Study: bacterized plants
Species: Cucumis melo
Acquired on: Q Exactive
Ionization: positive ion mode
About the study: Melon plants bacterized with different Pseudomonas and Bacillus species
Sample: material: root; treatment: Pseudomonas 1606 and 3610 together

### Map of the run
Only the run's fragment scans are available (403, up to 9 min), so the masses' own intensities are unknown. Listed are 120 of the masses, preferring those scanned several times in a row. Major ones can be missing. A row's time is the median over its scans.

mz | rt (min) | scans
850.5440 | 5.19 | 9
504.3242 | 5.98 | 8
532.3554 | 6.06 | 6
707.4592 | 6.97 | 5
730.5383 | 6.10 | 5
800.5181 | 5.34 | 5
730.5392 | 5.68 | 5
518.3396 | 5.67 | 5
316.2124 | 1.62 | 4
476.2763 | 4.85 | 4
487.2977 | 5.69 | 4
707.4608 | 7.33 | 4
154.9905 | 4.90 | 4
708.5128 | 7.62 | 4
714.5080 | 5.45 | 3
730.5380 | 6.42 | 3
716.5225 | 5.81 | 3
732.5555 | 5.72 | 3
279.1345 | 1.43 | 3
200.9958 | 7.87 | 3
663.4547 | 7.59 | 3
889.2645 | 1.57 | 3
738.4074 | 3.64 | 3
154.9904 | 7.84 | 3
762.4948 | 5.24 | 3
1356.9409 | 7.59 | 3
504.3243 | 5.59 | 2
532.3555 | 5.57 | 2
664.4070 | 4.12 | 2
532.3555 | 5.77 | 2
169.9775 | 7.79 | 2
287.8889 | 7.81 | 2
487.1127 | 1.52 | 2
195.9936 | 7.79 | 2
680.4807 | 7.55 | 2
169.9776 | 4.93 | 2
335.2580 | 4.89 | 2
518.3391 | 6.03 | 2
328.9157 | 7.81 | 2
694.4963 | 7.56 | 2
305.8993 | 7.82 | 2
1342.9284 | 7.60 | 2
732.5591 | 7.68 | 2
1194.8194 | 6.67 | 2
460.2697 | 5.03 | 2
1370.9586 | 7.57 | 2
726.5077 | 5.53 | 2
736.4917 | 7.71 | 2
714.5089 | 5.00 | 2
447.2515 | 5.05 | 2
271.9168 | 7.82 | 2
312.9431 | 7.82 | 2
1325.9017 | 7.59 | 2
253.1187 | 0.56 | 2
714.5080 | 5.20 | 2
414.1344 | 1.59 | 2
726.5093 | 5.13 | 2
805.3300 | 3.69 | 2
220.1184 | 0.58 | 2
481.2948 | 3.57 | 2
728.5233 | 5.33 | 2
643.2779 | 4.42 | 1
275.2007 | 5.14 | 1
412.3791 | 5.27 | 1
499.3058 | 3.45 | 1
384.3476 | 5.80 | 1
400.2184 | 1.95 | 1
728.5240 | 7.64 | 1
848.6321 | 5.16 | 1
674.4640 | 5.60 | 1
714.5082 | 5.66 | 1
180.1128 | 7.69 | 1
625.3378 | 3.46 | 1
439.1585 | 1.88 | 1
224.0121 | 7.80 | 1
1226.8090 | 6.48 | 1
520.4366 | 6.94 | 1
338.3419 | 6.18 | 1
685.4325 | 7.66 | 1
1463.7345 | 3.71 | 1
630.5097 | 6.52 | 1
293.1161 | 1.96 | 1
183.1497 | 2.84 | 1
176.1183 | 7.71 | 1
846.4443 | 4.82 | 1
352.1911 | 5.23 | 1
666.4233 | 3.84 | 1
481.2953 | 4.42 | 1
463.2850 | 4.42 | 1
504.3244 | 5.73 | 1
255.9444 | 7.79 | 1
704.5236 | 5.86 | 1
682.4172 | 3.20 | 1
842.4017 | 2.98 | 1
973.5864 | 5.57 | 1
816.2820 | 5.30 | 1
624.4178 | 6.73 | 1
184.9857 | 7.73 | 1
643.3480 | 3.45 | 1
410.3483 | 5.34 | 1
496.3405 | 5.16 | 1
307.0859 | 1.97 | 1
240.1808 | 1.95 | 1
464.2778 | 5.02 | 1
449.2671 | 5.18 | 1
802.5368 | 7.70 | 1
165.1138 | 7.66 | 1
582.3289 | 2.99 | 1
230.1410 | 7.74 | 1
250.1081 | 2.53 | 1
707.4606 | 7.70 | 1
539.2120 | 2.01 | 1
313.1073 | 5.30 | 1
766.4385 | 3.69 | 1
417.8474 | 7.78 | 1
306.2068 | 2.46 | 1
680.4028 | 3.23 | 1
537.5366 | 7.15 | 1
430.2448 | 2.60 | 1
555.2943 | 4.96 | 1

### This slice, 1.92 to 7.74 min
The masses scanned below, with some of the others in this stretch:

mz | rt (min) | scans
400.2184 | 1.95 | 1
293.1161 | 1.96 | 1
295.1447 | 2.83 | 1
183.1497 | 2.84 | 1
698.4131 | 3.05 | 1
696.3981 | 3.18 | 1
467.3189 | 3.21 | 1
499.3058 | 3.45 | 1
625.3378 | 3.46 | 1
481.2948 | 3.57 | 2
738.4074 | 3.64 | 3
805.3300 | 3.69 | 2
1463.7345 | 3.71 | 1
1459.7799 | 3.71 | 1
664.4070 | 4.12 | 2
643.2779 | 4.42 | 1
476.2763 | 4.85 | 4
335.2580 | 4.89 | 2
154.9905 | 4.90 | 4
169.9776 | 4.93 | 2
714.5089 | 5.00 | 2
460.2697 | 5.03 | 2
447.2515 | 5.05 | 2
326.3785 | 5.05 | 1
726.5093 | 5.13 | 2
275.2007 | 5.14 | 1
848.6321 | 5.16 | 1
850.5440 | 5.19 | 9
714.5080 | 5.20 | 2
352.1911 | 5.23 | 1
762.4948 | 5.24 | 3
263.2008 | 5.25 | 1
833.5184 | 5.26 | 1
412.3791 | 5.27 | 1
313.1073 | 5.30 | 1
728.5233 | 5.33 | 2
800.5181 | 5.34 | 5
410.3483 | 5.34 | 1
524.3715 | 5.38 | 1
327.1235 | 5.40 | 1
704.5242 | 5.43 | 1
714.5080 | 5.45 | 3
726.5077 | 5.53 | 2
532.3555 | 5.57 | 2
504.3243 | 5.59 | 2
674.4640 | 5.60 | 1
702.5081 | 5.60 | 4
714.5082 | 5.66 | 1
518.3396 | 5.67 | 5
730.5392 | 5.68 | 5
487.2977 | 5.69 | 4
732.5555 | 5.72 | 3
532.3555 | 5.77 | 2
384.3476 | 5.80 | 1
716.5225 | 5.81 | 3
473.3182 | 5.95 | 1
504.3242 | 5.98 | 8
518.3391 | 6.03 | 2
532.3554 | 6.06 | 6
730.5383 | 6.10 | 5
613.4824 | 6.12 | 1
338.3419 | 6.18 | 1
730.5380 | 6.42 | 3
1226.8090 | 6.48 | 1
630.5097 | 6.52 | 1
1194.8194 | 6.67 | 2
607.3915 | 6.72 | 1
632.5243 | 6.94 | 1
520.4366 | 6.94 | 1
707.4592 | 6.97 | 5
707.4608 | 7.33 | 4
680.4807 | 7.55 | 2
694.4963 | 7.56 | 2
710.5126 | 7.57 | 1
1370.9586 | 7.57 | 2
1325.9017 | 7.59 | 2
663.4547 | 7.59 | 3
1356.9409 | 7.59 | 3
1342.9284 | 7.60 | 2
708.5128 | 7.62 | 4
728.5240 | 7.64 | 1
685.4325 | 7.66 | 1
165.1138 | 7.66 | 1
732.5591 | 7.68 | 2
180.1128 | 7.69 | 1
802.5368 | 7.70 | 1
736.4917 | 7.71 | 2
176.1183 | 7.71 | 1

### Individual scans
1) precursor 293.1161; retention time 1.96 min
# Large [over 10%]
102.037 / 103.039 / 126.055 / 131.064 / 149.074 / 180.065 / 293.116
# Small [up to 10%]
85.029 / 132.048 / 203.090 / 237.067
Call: The ion is C11H21N2O5S+.

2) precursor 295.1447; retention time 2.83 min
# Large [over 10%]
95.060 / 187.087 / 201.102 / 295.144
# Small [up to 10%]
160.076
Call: Likely formula C18H18N2O2 ([M+H]+, ion C18H19N2O2+).
Possible structures for C18H18N2O2 [M+H]+ (probability): COc1ccc(Cc2nc[nH]c2Cc2ccc(O)cc2)cc1 (in silico) (0.12); COc1ccc(C(Cc2ccc(O)cc2)c2cnc[nH]2)cc1 (in silico) (0.03); none of these (0.85)

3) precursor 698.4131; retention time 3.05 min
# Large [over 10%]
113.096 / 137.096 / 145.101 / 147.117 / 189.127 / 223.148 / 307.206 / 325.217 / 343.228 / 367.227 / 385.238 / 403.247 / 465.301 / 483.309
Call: Likely formula C36H56O12 ([M+NH4]+, ion C36H60NO12+). Class: Steroids and steroid derivatives.
Possible structures for C36H56O12 [M+NH4]+ (probability): CC(C)(O)C=CC(O)C(C)(O)C1C(O)CC2(C)C3CC=C4C(CC(OC5OC(CO)C(O)C(O)C5O)C(=O)C4(C)C)C3(C)C(=O)CC12C (in silico) (0.11); CC1(C)C(=O)C(OC2OC(CO)C(O)C(O)C2O)CC2C1=CCC1C2(C)C(=O)CC2(C)C(C3(C)OC(C(C)(C)O)CC3O)C(O)CC12C (0.06); CC(=CC1CC(C)(O)C2C(CC3(C)C4C(O)C=C5C(CC(OC6OC(CO)C(O)C(O)C6O)C(O)C5(C)C)C4(C)C(=O)CC23C)O1)CO (0.04); none of these (0.79)

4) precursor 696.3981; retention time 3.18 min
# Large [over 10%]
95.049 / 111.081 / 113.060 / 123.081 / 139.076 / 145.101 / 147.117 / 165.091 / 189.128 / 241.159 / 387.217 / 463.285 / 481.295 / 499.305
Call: Likely formula C36H54O12 ([M+NH4]+, ion C36H58NO12+). Class: Steroids and steroid derivatives.
Possible structures for C36H54O12 [M+NH4]+ (probability): arvenin III, CC(C)(O)C=CC(=O)C(C)(O)C1C(O)CC2(C)C3CC=C4C(CC(OC5OC(CO)C(O)C(O)C5O)C(=O)C4(C)C)C3(C)C(=O)CC12C (0.12); none of these (0.88)

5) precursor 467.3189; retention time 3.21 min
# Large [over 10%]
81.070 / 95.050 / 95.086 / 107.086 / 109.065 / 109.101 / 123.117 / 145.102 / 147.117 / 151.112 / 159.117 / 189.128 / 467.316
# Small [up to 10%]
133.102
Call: The ion is C30H43O4+.

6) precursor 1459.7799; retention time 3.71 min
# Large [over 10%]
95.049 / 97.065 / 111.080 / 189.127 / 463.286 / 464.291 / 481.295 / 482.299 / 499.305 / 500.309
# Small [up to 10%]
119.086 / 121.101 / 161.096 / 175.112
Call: Small ions: 121.101 C9H13+, 119.086 C9H11+, 97.065 C6H9O+, 95.049 C6H7O+. Formula: undetermined. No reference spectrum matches.

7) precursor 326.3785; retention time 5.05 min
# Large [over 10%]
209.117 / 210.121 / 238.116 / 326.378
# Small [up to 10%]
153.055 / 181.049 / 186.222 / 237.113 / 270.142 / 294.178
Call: Tentative composition C22H48N+.

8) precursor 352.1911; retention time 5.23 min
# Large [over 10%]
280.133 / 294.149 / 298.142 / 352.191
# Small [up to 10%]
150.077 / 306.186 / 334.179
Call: The ion is C22H26NO3+.

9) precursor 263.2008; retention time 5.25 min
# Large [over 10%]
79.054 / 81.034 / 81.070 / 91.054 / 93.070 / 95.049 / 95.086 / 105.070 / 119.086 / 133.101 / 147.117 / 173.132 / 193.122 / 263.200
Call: The ion is C17H27O2+.

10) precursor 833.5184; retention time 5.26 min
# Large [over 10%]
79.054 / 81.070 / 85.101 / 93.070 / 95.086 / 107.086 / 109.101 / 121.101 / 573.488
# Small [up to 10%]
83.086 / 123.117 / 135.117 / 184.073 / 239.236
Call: A weak lead: PI 34:3, C43H77O13P, [M+H]+.

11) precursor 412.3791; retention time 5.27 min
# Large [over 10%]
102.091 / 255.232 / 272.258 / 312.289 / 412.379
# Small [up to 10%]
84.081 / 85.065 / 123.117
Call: Likely formula C25H49NO3 ([M+H]+, ion C25H50NO3+). Class: Fatty Acyls.
Possible structures for C25H49NO3 [M+H]+ (probability): CCCCCCCCCCCCCC(=O)OCCN1C(C)(C)CC(O)CC1(C)C (in silico) (0.18); none of these (0.82)

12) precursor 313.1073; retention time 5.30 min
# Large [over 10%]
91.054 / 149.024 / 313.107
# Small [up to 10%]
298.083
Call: Tentative composition C18H17O5+.

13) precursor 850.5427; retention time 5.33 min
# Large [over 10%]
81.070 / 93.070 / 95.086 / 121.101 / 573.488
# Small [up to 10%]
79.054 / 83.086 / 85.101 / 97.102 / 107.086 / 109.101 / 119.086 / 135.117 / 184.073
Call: Comes out with scan 10, and the two masses fit one molecule, C43H77O13P, as [M+H]+ there and [M+NH4]+ here. Level 3: PI 34:3 | C43H77O13P | [M+NH4]+.

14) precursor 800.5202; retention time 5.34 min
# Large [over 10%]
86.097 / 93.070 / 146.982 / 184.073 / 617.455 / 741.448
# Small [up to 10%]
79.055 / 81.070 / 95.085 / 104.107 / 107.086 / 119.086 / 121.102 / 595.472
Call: Likely formula C44H76NO8P ([M+Na]+, ion C44H76NNaO8P+). Class: Glycerophospholipids.

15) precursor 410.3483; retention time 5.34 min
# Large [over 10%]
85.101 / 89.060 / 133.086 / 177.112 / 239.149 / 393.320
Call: [M+NH4]+ of C21H44O6; a weak lead is 2-[2-[2-[2-(2-undecoxyethoxy)ethoxy]ethoxy]ethoxy]ethanol, CCCCCCCCCCCOCCOCCOCCOCCOCCO or something close to it. Class: Organooxygen compounds.

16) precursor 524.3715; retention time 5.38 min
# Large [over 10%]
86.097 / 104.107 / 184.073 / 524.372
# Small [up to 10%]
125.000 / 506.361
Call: Lipid: LPC 18:0 (C26H54NO7P, [M+H]+).

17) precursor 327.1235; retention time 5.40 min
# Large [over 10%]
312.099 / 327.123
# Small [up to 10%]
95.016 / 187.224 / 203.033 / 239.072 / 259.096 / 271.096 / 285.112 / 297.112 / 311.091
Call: The ion is C19H19O5+.

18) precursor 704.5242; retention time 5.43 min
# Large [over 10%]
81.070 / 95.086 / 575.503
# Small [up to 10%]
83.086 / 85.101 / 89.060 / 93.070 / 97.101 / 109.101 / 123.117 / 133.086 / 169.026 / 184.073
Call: The ion is C38H75NO8P+. Class: Glycerophospholipids.

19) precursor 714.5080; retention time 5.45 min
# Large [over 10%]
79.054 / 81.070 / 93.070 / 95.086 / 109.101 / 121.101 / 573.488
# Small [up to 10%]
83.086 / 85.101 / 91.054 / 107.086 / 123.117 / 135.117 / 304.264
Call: Lipid: PE 34:3 (C39H72NO8P, [M+H]+).

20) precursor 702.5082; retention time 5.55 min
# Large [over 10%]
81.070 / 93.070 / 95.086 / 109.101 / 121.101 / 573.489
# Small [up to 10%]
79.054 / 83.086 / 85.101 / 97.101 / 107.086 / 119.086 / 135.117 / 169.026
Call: The ion is C38H73NO8P+. Class: Glycerophospholipids.

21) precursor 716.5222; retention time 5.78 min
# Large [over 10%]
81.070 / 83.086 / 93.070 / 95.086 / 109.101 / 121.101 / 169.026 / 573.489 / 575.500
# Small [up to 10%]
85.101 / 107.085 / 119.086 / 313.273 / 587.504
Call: The ion is C39H75NO8P+. Class: Glycerophospholipids.

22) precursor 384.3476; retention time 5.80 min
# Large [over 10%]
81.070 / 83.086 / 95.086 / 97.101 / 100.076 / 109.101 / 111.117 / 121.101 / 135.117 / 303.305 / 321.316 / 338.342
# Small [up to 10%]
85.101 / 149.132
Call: Likely formula C23H45NO3 ([M+H]+, ion C23H46NO3+).
Possible structures for C23H45NO3 [M+H]+ (probability): 23-amino-23-oxotricosanoic acid, NC(=O)CCCCCCCCCCCCCCCCCCCCCC(=O)O (0.14); none of these (0.86)

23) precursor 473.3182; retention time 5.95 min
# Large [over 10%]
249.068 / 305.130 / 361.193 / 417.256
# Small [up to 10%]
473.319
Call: Likely formula C29H45O3P ([M+H]+, ion C29H46O3P+). Class: Benzene and substituted derivatives.
Possible structures for C29H45O3P [M+H]+ (probability): CC(C)(C)c1ccc(OP(C)(=O)Oc2ccc(C(C)(C)C)cc2C(C)(C)C)c(C(C)(C)C)c1 (0.25); bis(2,4-ditert-butylphenyl) methyl phosphite, COP(Oc1ccc(C(C)(C)C)cc1C(C)(C)C)Oc1ccc(C(C)(C)C)cc1C(C)(C)C (0.14); Cc1cc(C(C)(C)C)c(OP(O)Oc2ccc(C(C)(C)C)cc2C(C)(C)C)c(C(C)(C)C)c1 (0.11); none of these (0.50)

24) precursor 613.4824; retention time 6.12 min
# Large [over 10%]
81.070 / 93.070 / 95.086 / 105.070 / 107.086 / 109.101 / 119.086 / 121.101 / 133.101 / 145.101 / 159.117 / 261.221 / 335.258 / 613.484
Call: Likely formula C39H64O5 ([M+H]+, ion C39H65O5+).

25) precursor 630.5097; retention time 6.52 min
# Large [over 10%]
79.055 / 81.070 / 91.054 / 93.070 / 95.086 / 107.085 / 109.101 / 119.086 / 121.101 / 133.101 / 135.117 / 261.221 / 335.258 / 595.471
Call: diacylglycerol; DG 18:3_18:3; C39H64O5; [M+NH4]+.

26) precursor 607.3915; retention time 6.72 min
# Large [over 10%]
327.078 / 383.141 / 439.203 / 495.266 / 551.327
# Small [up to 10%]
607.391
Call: Likely formula C38H55O4P ([M+H]+, ion C38H56O4P+). Class: Organic phosphoric acids and derivatives.
Possible structures for C38H55O4P [M+H]+ (probability): CC(C)(C)c1ccc(OP(=O)(Oc2ccc(C(C)(C)C)cc2C(C)(C)C)Oc2ccc(C(C)(C)C)cc2C(C)(C)C)cc1 (in silico) (0.15); (2-tert-butylphenyl) bis(2,4-ditert-butylphenyl) phosphate, CC(C)(C)c1ccc(OP(=O)(Oc2ccccc2C(C)(C)C)Oc2ccc(C(C)(C)C)cc2C(C)(C)C)c(C(C)(C)C)c1 (0.14); none of these (0.71)

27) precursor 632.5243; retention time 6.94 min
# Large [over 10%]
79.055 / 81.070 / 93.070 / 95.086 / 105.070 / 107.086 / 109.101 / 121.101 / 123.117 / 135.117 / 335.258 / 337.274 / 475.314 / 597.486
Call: Lipid: DG 18:2_18:3 (C39H66O5, [M+NH4]+). Chain lengths come from the fragments; sn-positions and double-bond positions are open.

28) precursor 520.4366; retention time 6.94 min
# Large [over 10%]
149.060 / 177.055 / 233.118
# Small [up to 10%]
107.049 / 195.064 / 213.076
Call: Likely formula C32H54O4 ([M+NH4]+, ion C32H58NO4+).

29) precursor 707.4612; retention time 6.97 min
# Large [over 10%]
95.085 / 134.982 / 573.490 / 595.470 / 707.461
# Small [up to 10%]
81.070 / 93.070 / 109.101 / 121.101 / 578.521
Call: Likely formula C38H69O8P ([M+Na]+, ion C38H69NaO8P+).

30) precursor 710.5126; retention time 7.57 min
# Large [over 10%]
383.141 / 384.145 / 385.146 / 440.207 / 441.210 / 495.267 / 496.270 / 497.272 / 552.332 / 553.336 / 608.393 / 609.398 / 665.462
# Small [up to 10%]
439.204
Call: Tentative composition C40H73NO7P+. This ion alone may not settle the call. Much of the strong signal is not assigned to this ion.

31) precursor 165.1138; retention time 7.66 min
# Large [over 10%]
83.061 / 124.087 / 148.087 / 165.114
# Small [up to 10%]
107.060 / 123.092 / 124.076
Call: The ion is C8H13N4+.

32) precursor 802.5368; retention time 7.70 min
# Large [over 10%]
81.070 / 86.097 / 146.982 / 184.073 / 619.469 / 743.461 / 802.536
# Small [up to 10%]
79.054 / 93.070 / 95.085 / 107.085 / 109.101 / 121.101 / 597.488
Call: [M+Na]+ of PC 36:5, C44H78NO8P.

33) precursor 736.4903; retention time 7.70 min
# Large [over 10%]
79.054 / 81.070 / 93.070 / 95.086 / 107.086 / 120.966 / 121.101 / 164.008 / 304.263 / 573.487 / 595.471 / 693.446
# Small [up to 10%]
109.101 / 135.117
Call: Likely formula C39H72NO8P ([M+Na]+, ion C39H72NNaO8P+). Class: Glycerophospholipids.

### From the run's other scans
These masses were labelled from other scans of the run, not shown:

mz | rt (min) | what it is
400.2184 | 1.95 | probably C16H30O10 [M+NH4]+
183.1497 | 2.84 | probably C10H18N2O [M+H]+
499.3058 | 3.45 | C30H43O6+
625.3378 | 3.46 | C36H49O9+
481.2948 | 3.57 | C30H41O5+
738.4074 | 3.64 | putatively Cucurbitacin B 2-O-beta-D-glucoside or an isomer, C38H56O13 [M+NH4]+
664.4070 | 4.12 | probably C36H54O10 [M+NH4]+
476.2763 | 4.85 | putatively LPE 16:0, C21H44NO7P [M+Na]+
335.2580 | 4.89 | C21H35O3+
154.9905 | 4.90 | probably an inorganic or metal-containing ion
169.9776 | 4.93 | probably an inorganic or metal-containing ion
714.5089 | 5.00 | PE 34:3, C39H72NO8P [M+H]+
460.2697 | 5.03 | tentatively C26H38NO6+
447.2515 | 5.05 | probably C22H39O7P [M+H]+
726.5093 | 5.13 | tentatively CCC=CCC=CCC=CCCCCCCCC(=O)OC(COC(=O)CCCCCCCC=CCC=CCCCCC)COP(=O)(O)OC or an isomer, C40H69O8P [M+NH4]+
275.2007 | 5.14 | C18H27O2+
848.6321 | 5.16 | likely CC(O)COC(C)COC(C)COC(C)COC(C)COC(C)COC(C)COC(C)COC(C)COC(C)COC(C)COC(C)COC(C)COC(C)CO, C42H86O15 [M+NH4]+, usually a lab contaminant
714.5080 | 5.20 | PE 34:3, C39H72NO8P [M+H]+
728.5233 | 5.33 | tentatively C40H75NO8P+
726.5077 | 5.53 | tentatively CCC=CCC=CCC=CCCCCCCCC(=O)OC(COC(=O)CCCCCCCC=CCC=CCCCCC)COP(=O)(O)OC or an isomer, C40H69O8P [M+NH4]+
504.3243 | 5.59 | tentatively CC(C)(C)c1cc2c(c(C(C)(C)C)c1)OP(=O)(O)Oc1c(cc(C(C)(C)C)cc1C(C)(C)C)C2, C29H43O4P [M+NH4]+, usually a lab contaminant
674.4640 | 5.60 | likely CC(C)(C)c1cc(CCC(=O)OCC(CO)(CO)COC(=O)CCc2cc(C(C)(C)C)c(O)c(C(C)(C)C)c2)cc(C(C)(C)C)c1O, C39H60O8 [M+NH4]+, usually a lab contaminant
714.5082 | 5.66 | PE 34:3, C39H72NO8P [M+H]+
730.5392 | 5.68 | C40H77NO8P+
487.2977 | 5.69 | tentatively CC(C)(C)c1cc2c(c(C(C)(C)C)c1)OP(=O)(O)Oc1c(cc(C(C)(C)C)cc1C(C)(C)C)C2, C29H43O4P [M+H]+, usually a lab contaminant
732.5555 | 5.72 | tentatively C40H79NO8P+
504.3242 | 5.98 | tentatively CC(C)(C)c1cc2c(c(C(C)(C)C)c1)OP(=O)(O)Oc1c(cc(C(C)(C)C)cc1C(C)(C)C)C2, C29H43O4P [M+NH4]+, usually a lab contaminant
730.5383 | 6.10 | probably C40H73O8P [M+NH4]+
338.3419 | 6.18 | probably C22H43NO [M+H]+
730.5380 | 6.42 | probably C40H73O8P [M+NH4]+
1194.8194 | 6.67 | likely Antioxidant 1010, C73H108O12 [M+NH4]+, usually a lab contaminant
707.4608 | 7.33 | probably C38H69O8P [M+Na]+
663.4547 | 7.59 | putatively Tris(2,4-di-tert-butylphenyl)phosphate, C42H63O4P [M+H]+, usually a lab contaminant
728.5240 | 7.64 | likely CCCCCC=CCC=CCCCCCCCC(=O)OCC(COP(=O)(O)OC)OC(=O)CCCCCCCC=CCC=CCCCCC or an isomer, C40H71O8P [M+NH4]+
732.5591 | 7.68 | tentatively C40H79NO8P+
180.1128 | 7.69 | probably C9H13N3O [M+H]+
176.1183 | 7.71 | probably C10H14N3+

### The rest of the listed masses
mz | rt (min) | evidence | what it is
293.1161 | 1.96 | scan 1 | C11H21N2O5S+
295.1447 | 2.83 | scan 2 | probably C18H18N2O2 [M+H]+
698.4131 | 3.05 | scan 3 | probably C36H56O12 [M+NH4]+
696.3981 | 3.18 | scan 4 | probably C36H54O12 [M+NH4]+
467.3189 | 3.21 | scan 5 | C30H43O4+
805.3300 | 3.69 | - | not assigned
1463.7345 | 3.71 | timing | probably [2M+Na]+ of the molecule that gives 738.4074 (putatively Cucurbitacin B 2-O-beta-D-glucoside or an isomer)
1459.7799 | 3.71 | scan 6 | not assigned
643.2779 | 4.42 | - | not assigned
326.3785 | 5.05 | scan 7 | tentatively C22H48N+
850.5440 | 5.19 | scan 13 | PI 34:3, C43H77O13P [M+NH4]+
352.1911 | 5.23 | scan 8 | C22H26NO3+
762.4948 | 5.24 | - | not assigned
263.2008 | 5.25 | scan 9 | C17H27O2+
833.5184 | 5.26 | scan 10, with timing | probably [M+H]+ of the molecule that gives 850.5440 (PI 34:3)
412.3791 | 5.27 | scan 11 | probably C25H49NO3 [M+H]+
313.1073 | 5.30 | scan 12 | tentatively C18H17O5+
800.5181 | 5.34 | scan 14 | probably C44H76NO8P [M+Na]+
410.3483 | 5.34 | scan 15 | tentatively 2-[2-[2-[2-(2-undecoxyethoxy)ethoxy]ethoxy]ethoxy]ethanol or an isomer, C21H44O6 [M+NH4]+, usually a lab contaminant
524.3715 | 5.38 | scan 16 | LPC 18:0, C26H54NO7P [M+H]+
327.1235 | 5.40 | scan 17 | C19H19O5+
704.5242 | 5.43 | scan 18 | C38H75NO8P+
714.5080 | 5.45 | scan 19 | PE 34:3, C39H72NO8P [M+H]+
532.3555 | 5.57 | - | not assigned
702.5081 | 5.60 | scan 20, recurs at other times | C38H73NO8P+ (perhaps background, or a peak's tail)
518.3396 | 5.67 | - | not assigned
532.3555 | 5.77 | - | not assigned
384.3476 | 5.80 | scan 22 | probably C23H45NO3 [M+H]+
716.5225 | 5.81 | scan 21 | C39H75NO8P+
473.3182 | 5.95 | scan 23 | probably C29H45O3P [M+H]+
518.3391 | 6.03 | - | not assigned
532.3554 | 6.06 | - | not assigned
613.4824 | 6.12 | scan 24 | probably C39H64O5 [M+H]+
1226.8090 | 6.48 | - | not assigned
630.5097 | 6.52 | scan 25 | DG 18:3_18:3, C39H64O5 [M+NH4]+
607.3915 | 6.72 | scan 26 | probably C38H55O4P [M+H]+
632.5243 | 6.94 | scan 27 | DG 18:2_18:3, C39H66O5 [M+NH4]+
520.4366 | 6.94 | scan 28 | probably C32H54O4 [M+NH4]+
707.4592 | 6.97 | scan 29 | probably C38H69O8P [M+Na]+
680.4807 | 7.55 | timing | probably [M+NH4]+ of the molecule that gives 663.4547 (putatively Tris(2,4-di-tert-butylphenyl)phosphate), usually a lab contaminant
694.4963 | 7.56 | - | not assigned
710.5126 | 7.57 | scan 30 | tentatively C40H73NO7P+ (the spectrum may be mixed)
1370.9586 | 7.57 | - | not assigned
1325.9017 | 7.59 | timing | probably [2M+H]+ of the molecule that gives 663.4547 (putatively Tris(2,4-di-tert-butylphenyl)phosphate), usually a lab contaminant
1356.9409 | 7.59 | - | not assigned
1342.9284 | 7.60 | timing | probably [2M+NH4]+ of the molecule that gives 663.4547 (putatively Tris(2,4-di-tert-butylphenyl)phosphate), usually a lab contaminant
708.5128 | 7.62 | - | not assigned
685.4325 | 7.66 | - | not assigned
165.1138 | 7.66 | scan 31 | C8H13N4+
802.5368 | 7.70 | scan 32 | PC 36:5, C44H78NO8P [M+Na]+
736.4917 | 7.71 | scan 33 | probably C39H72NO8P [M+Na]+

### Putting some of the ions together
- At 3.64 min, 2 masses probably come from one molecule, putatively Cucurbitacin B 2-O-beta-D-glucoside or an isomer (C38H56O13): 738.4074 [M+NH4]+ and 1463.7345 [2M+Na]+.
- At 5.19 min, 2 masses probably come from one molecule, PI 34:3 (C43H77O13P): 850.5440 [M+NH4]+ and 833.5184 [M+H]+.
- At 7.59 min, 4 masses probably come from one molecule, putatively Tris(2,4-di-tert-butylphenyl)phosphate (C42H63O4P), usually a lab contaminant: 663.4547 [M+H]+, 680.4807 [M+NH4]+, 1325.9017 [2M+H]+ and 1342.9284 [2M+NH4]+.